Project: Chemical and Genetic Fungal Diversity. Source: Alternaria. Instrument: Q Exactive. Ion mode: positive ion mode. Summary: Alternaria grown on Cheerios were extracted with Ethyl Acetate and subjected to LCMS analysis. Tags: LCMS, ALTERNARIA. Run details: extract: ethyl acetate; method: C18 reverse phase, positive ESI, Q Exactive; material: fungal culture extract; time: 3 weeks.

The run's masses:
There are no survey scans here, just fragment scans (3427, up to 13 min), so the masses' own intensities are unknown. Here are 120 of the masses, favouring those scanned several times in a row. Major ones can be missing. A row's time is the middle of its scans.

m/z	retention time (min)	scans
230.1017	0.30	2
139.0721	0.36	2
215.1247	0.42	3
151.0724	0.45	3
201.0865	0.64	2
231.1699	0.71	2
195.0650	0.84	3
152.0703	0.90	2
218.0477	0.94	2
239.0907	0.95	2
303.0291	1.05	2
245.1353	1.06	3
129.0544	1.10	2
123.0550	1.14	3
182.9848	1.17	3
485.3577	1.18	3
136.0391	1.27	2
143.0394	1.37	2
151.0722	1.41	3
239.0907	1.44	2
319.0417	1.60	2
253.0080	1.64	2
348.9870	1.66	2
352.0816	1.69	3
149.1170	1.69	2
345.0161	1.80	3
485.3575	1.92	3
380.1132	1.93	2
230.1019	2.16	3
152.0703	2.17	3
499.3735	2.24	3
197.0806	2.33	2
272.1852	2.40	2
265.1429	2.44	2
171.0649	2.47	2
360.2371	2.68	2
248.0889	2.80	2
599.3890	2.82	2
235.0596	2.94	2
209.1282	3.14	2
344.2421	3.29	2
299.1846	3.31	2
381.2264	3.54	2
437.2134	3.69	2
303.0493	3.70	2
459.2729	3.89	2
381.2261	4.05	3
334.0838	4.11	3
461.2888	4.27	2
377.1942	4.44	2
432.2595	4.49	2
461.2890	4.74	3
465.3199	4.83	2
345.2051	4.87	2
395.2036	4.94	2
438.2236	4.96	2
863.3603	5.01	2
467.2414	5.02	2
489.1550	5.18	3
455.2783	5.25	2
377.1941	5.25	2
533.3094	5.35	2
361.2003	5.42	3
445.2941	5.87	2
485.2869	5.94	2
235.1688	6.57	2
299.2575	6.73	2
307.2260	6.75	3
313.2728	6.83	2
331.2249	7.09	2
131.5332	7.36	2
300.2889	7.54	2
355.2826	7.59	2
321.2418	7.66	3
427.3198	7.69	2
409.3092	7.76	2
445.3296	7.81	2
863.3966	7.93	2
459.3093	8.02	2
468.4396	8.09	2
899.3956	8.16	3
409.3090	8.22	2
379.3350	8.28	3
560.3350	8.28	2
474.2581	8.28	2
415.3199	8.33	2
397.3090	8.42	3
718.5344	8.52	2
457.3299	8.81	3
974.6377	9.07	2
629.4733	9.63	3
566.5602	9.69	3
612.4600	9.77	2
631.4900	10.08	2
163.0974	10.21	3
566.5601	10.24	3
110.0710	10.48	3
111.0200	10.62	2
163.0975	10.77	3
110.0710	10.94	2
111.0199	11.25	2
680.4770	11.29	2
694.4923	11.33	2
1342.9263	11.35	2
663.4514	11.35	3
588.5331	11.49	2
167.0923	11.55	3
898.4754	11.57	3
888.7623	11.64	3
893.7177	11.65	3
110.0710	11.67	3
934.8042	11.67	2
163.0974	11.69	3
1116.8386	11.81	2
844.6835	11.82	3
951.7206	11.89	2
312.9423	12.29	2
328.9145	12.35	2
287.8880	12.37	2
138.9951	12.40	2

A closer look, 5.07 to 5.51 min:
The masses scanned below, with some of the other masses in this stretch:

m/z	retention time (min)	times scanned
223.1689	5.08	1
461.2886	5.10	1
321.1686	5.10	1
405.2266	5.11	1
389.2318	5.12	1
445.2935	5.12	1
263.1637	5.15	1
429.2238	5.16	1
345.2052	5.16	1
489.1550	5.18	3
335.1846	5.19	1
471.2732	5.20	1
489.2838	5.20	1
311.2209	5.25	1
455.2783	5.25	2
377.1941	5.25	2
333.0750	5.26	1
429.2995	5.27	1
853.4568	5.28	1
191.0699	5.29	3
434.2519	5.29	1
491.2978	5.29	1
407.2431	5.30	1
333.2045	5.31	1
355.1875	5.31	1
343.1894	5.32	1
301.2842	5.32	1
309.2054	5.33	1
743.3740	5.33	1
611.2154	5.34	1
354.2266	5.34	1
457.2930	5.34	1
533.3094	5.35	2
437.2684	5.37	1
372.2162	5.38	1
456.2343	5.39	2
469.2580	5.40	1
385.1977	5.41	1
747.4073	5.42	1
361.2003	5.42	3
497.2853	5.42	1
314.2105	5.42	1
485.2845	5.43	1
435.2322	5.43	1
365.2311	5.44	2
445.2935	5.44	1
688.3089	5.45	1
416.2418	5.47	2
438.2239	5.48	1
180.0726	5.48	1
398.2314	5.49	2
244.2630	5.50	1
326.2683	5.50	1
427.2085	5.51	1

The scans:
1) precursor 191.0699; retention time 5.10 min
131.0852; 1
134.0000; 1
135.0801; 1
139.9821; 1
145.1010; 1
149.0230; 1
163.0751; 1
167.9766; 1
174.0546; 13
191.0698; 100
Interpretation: Ion formula probably C11H11O3+. This scan alone may not settle the call.

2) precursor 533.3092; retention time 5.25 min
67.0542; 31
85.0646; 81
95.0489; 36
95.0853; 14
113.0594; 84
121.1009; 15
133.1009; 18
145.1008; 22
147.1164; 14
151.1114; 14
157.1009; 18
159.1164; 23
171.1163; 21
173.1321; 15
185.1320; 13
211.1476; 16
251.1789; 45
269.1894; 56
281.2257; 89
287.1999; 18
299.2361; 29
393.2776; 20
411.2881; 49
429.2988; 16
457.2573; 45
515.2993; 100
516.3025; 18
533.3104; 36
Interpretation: The ion is C30H45O8+. (p = 0.98).
Assigned peaks:
m/z 533.3104 precursor
m/z 515.2993 C30H43O7+
m/z 457.2573 C27H37O6+
m/z 429.2988 C27H41O4+
m/z 411.2881 C27H39O3+
m/z 393.2776 C27H37O2+
m/z 299.2361 C21H31O+
m/z 287.1999 C19H27O2+
m/z 281.2257 C21H29+
m/z 269.1894 C19H25O+
m/z 251.1789 C19H23+
m/z 211.1476 C16H19+
m/z 185.1320 C14H17+
m/z 173.1321 C13H17+
m/z 171.1163 C13H15+
m/z 159.1164 C12H15+
m/z 157.1009 C12H13+
m/z 151.1114 C10H15O+
m/z 147.1164 C11H15+
m/z 145.1008 C11H13+
m/z 133.1009 C10H13+
m/z 113.0594 C6H9O2+
m/z 95.0853 C7H11+
m/z 95.0489 C6H7O+
m/z 85.0646 C5H9O+
m/z 67.0542 C5H7+

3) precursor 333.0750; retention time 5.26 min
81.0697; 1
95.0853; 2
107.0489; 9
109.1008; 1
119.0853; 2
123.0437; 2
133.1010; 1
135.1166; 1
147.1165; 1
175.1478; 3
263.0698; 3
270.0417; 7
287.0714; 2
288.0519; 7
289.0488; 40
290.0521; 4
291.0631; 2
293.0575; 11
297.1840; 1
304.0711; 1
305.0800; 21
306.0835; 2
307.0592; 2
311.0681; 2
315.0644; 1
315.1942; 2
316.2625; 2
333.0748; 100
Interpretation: Likely formula C20H12O5 ([M+H]+, ion C20H13O5+). (p = 0.80).
Possible structures for C20H12O5 [M+H]+ (probability):
1,4,9-trihydroxy-1,2-dihydroperylene-3,10-dione, O=c1ccc2c3c(c4ccc(O)c5c(=O)ccc2c45)C(O)CC(O)=c13 11%
other 89%
Assigned peaks:
m/z 333.0748 precursor
m/z 307.0592 C18H11O5+
m/z 305.0800 C19H13O4+
m/z 263.0698 C17H11O3+

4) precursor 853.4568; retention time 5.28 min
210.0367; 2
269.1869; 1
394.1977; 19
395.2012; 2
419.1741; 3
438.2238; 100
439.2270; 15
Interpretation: Ion formula probably C48H66N2NaO10+. This ion alone may not settle the call. (p = 0.54).
Assigned peaks:
m/z 438.2238 C24H33NNaO5+
m/z 394.1977 C22H29NNaO4+

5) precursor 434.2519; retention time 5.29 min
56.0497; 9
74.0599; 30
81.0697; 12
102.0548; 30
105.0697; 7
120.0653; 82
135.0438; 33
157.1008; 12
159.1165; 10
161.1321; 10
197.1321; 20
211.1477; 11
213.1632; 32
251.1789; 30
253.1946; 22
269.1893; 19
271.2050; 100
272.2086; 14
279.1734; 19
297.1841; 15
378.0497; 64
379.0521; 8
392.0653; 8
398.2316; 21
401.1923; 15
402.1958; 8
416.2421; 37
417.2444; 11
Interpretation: Likely formula C24H35NO6 ([M+H]+, ion C24H36NO6+). (p = 0.89).
Assigned peaks:
m/z 416.2421 C24H34NO5+
m/z 398.2316 C24H32NO4+
m/z 297.1841 C20H25O2+
m/z 271.2050 C19H27O+
m/z 269.1893 C19H25O+
m/z 253.1946 C19H25+
m/z 251.1789 C19H23+
m/z 213.1632 C16H21+
m/z 211.1477 C16H19+
m/z 197.1321 C15H17+
m/z 161.1321 C12H17+
m/z 159.1165 C12H15+
m/z 157.1008 C12H13+
m/z 135.0438 C8H7O2+
m/z 120.0653 C4H10NO3+
m/z 105.0697 C8H9+
m/z 102.0548 C4H8NO2+
m/z 81.0697 C6H9+
m/z 74.0599 C3H8NO+
m/z 56.0497 C3H6N+

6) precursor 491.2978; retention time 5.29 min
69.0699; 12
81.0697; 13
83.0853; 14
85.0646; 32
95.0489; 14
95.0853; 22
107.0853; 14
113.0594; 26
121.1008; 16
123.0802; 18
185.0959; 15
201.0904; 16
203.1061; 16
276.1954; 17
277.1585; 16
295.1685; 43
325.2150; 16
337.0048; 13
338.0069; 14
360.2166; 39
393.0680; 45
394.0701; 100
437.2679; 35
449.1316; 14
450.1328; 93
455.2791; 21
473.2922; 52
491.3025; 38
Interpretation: Likely formula C28H42O7 ([M+H]+, ion C28H43O7+).

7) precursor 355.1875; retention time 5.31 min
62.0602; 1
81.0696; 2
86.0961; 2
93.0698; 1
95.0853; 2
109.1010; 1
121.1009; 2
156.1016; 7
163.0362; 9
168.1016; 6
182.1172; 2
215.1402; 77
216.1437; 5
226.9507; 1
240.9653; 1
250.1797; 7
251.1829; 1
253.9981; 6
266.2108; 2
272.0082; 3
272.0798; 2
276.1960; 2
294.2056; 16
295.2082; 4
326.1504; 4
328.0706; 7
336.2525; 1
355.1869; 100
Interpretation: Likely formula C20H28O4 ([M+Na]+, ion C20H28NaO4+). This scan alone may not settle the call. (p = 0.74).
Assigned peaks:
m/z 355.1869 precursor
m/z 215.1402 C13H20NaO+
m/z 163.0362 C7H8NaO3+

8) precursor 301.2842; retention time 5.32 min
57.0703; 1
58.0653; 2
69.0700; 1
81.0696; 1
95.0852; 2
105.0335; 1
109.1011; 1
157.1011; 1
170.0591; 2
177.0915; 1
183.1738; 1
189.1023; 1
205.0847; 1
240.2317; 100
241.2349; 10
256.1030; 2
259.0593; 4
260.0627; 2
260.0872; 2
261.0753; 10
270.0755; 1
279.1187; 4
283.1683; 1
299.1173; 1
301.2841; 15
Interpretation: Likely lauramidopropyl dimethylamine oxide, CCCCCCCCCCCC(=O)NCCC[N+](C)(C)[O-] or a close isomer (C17H36N2O2, [M+H]+). (p = 0.74).
Assigned peaks:
m/z 301.2841 precursor
m/z 240.2317 C15H30NO+

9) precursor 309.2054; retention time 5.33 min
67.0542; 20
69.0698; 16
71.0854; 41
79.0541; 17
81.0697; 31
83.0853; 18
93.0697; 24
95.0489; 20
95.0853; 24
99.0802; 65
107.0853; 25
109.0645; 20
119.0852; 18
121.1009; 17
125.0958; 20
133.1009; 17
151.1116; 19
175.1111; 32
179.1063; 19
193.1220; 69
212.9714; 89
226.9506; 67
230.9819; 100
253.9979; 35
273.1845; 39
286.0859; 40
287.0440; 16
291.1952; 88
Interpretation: Ion formula probably C18H29O4+. (p = 0.60).
Assigned peaks:
m/z 291.1952 C18H27O3+
m/z 273.1845 C18H25O2+
m/z 193.1220 C12H17O2+
m/z 179.1063 C11H15O2+
m/z 175.1111 C12H15O+
m/z 151.1116 C10H15O+
m/z 133.1009 C10H13+
m/z 125.0958 C8H13O+
m/z 119.0852 C9H11+
m/z 109.0645 C7H9O+
m/z 107.0853 C8H11+
m/z 99.0802 C6H11O+
m/z 95.0853 C7H11+
m/z 95.0489 C6H7O+
m/z 93.0697 C7H9+
m/z 83.0853 C6H11+
m/z 81.0697 C6H9+
m/z 79.0541 C6H7+
m/z 71.0854 C5H11+
m/z 69.0698 C5H9+
m/z 67.0542 C5H7+

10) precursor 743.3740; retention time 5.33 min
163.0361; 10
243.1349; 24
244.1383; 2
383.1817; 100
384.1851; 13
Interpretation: Ion formula probably C42H56NaO10+. (p = 0.87). Class: Naphthopyrans.
Assigned peaks:
m/z 383.1817 C21H28NaO5+
m/z 243.1349 C14H20NaO2+
m/z 163.0361 C7H8NaO3+

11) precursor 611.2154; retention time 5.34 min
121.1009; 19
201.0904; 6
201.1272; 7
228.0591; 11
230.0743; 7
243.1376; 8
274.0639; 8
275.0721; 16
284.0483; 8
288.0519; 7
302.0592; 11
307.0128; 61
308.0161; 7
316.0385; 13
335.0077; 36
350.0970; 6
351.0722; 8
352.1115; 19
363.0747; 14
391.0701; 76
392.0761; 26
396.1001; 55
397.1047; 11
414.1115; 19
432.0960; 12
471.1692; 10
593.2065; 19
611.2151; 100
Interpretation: Neutral losses: H2O to 593.2065. Tentative formulas, best first: C30H35N4O8S+ 0.20.

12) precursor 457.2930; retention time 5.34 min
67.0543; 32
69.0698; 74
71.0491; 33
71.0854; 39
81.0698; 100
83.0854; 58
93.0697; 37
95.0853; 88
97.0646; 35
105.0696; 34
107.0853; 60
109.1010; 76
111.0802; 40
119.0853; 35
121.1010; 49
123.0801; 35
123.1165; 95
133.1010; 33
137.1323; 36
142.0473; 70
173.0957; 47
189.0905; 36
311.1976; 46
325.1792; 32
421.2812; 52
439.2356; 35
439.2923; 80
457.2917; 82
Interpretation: Ion formula probably C28H41O5+. (p = 0.75).
Assigned peaks:
m/z 457.2917 precursor
m/z 325.1792 C21H25O3+
m/z 189.0905 C12H13O2+
m/z 173.0957 C12H13O+
m/z 137.1323 C10H17+
m/z 133.1010 C10H13+
m/z 123.1165 C9H15+
m/z 123.0801 C8H11O+
m/z 119.0853 C9H11+
m/z 111.0802 C7H11O+
m/z 109.1010 C8H13+
m/z 107.0853 C8H11+
m/z 105.0696 C8H9+
m/z 97.0646 C6H9O+
m/z 95.0853 C7H11+
m/z 93.0697 C7H9+
m/z 83.0854 C6H11+
m/z 81.0698 C6H9+
m/z 71.0854 C5H11+
m/z 71.0491 C4H7O+
m/z 69.0698 C5H9+
m/z 67.0543 C5H7+

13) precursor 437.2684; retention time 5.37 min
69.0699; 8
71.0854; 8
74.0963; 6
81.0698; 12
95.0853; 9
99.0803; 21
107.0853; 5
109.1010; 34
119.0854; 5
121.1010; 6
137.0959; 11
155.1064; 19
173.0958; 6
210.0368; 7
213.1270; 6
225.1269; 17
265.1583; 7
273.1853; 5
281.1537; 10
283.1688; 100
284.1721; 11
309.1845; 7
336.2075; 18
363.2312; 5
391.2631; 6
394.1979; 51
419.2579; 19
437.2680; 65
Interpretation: Ion formula probably C28H37O4+. This ion alone may not settle the call. (p = 0.76).
Assigned peaks:
m/z 437.2680 precursor
m/z 419.2579 C28H35O3+
m/z 391.2631 C27H35O2+
m/z 363.2312 C25H31O2+
m/z 336.2075 C23H28O2+•
m/z 309.1845 C21H25O2+
m/z 283.1688 C19H23O2+
m/z 281.1537 C19H21O2+
m/z 273.1853 C18H25O2+
m/z 265.1583 C19H21O+
m/z 225.1269 C16H17O+
m/z 213.1270 C15H17O+
m/z 173.0958 C12H13O+
m/z 155.1064 C9H15O2+
m/z 137.0959 C9H13O+
m/z 119.0854 C9H11+
m/z 109.1010 C8H13+
m/z 107.0853 C8H11+
m/z 99.0803 C6H11O+
m/z 95.0853 C7H11+
m/z 81.0698 C6H9+
m/z 71.0854 C5H11+
m/z 69.0699 C5H9+

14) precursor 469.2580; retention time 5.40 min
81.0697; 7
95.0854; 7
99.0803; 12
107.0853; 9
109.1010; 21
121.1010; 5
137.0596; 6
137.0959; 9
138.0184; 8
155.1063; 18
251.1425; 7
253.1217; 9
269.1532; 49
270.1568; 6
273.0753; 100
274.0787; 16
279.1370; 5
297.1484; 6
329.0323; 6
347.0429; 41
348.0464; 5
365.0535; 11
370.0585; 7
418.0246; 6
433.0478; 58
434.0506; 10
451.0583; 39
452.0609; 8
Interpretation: Ion formula probably C28H37O6+. This scan alone may not settle the call. (p = 0.50).
Assigned peaks:
m/z 297.1484 C19H21O3+
m/z 279.1370 C19H19O2+
m/z 273.0753 C15H13O5+
m/z 269.1532 C18H21O2+
m/z 253.1217 C17H17O2+
m/z 251.1425 C18H19O+
m/z 155.1063 C9H15O2+
m/z 137.0959 C9H13O+
m/z 137.0596 C8H9O2+
m/z 109.1010 C8H13+
m/z 107.0853 C8H11+
m/z 99.0803 C6H11O+
m/z 95.0854 C7H11+
m/z 81.0697 C6H9+

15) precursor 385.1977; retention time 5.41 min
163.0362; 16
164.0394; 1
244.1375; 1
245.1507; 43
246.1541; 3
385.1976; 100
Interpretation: Likely formula C21H30O5 ([M+Na]+, ion C21H30NaO5+). (p = 0.72).
Possible structures for C21H30O5 [M+Na]+ (probability):
Talarolutin A, CC1CC(=O)C2=C(O1)OC1(C)CCC3C(C)(C)C(O)CC(=O)C3(C)C1C2 6%
CC1CC(=O)C2=C(O1)OC1(C)CCC3(O)C(C)(C)CCC(=O)C3(C)C1C2 4%
other 90%
Assigned peaks:
m/z 385.1976 precursor
m/z 245.1507 C14H22NaO2+
m/z 163.0362 C7H8NaO3+

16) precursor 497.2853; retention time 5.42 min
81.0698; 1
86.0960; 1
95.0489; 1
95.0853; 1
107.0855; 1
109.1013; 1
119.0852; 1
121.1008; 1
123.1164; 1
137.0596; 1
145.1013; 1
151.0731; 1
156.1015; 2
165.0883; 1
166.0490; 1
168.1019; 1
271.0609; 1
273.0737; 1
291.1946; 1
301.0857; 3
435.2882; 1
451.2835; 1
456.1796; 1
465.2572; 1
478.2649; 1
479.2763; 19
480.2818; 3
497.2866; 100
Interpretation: Ion formula probably C28H42NaO6+. (p = 0.59).
Assigned peaks:
m/z 497.2866 precursor
m/z 479.2763 C28H40NaO5+
m/z 273.0737 C13H14NaO5+
m/z 165.0883 C8H14NaO2+
m/z 95.0853 C7H11+
m/z 95.0489 C6H7O+
m/z 81.0698 C6H9+

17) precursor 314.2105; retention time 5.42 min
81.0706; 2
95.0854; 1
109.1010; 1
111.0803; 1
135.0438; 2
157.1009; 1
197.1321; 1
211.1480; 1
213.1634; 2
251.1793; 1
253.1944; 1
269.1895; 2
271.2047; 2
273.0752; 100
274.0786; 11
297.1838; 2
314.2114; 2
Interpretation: Ion formula probably C20H28NO2+. Some main peaks are unassigned, so the spectrum may be mixed.

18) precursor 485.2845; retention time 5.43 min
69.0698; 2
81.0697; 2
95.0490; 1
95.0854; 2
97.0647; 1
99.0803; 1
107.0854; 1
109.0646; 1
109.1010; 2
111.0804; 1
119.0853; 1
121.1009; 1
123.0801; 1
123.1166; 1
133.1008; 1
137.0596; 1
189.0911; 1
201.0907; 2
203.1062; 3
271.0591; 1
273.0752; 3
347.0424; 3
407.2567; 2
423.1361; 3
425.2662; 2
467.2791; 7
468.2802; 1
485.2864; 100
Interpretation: Likely formula C27H42O6 ([M+Na]+, ion C27H42NaO6+). This scan alone may not settle the call. (p = 0.87).
Assigned peaks:
m/z 485.2864 precursor
m/z 425.2662 C25H38NaO4+
m/z 407.2567 C27H35O3+
m/z 203.1062 C13H15O2+
m/z 201.0907 C13H13O2+
m/z 189.0911 C12H13O2+
m/z 137.0596 C8H9O2+
m/z 133.1008 C10H13+
m/z 123.1166 C9H15+
m/z 123.0801 C8H11O+
m/z 119.0853 C9H11+
m/z 111.0804 C7H11O+
m/z 109.1010 C8H13+
m/z 109.0646 C7H9O+
m/z 107.0854 C8H11+
m/z 99.0803 C6H11O+
m/z 97.0647 C6H9O+
m/z 95.0854 C7H11+
m/z 95.0490 C6H7O+
m/z 81.0697 C6H9+
m/z 69.0698 C5H9+

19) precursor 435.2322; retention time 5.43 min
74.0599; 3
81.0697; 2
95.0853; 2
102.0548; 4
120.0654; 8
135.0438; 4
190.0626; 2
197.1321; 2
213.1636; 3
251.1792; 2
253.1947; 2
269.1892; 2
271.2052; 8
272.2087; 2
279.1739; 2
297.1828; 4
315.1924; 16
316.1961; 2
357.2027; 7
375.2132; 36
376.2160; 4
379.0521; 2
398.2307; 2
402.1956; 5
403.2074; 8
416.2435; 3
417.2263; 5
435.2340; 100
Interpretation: Neutral losses: CH4O to 403.2074. Fragments with one fitting formula: 120.0654 C4H10NO3+, 102.0548 C4H8NO2+, 95.0853 C7H11+, 81.0697 C6H9+, 74.0599 C3H8NO+. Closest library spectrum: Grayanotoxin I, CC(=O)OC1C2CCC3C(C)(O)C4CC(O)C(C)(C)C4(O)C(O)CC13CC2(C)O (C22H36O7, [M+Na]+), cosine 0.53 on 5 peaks; too weak to name it.

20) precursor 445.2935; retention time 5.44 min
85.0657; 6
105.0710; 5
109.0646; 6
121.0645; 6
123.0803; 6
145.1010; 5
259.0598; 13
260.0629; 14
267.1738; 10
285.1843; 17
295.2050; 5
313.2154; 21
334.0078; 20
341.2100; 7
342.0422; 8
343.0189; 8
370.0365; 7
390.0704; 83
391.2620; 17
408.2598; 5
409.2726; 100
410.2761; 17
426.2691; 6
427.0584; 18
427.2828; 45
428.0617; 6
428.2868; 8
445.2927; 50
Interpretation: Likely formula C27H40O5 ([M+H]+, ion C27H41O5+). (p = 0.80).
Assigned peaks:
m/z 445.2927 precursor
m/z 427.2828 C27H39O4+
m/z 409.2726 C27H37O3+
m/z 391.2620 C27H35O2+
m/z 341.2100 C22H29O3+
m/z 313.2154 C21H29O2+
m/z 295.2050 C21H27O+
m/z 285.1843 C19H25O2+
m/z 267.1738 C19H23O+
m/z 145.1010 C11H13+
m/z 123.0803 C8H11O+
m/z 121.0645 C8H9O+
m/z 109.0646 C7H9O+

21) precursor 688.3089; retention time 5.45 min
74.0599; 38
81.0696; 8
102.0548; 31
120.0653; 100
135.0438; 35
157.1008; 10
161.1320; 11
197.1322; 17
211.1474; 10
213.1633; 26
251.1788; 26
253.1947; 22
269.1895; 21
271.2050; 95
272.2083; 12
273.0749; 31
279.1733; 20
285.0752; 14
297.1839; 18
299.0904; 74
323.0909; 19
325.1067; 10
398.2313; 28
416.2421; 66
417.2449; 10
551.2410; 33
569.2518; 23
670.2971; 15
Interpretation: Neutral losses: H2O to 670.2971. Fragments with one fitting formula: 161.1320 C12H17+, 157.1008 C12H13+, 120.0653 C4H10NO3+, 102.0548 C4H8NO2+, 81.0696 C6H9+, 74.0599 C3H8NO+. Tentative formulas, best first: C32H51NO13P+ 0.49; C39H46NO10+ 0.44.

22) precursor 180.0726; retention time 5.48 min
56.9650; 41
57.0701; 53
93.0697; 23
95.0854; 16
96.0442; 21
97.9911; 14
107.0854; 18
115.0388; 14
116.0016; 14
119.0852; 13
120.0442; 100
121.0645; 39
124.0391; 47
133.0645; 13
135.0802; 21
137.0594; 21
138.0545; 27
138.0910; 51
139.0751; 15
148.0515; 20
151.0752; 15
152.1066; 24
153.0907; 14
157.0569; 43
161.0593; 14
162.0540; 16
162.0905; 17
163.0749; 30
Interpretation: Fragments with one fitting formula: 119.0852 C9H11+, 107.0854 C8H11+, 96.0442 C5H6NO+, 57.0701 C4H9+.

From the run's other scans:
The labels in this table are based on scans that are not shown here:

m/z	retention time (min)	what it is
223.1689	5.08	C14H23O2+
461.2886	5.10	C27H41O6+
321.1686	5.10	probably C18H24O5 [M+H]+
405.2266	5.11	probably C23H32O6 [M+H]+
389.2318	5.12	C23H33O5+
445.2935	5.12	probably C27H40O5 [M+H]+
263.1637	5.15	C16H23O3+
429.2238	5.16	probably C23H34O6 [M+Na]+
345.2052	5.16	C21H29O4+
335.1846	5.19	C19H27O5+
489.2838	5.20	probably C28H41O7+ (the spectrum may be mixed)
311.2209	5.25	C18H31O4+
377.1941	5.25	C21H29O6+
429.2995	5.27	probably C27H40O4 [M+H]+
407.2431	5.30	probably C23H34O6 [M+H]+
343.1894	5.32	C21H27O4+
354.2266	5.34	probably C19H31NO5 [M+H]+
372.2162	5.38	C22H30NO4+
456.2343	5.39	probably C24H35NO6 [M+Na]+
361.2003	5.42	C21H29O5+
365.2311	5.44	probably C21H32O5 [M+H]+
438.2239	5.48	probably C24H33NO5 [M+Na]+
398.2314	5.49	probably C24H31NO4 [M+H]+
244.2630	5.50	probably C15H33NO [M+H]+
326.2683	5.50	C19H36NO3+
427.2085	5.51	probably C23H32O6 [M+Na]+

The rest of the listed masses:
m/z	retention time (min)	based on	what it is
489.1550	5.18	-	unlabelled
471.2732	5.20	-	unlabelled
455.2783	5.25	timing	probably [M+H-2H2O]+ of the molecule that gives 491.2978 (C28H42O7)
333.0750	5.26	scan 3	probably C20H12O5 [M+H]+
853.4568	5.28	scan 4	tentatively C48H66N2NaO10+
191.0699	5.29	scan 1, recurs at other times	tentatively C11H11O3+ (perhaps background, or a peak's tail)
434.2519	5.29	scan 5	probably C24H35NO6 [M+H]+
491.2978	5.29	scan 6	probably C28H42O7 [M+H]+
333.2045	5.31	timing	probably [M+H]+ of the molecule that gives 355.1875 (C20H28O4)
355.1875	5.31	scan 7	probably C20H28O4 [M+Na]+
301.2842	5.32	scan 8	likely lauramidopropyl dimethylamine oxide or an isomer, C17H36N2O2 [M+H]+, usually a lab contaminant
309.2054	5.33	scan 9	tentatively C18H29O4+
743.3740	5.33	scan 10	tentatively C42H56NaO10+
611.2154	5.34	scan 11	unlabelled
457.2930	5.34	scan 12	tentatively C28H41O5+
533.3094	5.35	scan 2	C30H45O8+
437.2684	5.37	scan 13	tentatively C28H37O4+
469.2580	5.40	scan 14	tentatively C28H37O6+
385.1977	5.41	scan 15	probably C21H30O5 [M+Na]+
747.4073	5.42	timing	probably [2M+Na]+ of the molecule that gives 385.1977 (C21H30O5)
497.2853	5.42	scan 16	tentatively C28H42NaO6+
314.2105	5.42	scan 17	tentatively C20H28NO2+ (the spectrum may be mixed)
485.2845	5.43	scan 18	probably C27H42O6 [M+Na]+
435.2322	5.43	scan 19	unlabelled
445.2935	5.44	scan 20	probably C27H40O5 [M+H]+
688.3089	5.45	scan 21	unlabelled
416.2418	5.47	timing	probably [M+H]+ of the molecule that gives 438.2239 (C24H33NO5)
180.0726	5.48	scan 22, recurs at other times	unlabelled (perhaps background, or a peak's tail)

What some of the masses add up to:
- At 5.29 min, 2 masses probably come from one molecule, C28H42O7: 491.2978 [M+H]+ and 455.2783 [M+H-2H2O]+.
- At 5.31 min, 2 masses probably come from one molecule, C20H28O4: 355.1875 [M+Na]+ and 333.2045 [M+H]+.
- At 5.41 min, 2 masses probably come from one molecule, C21H30O5: 385.1977 [M+Na]+ and 747.4073 [2M+Na]+.
- At 5.48 min, 2 masses probably come from one molecule, C24H33NO5: 438.2239 [M+Na]+ and 416.2418 [M+H]+.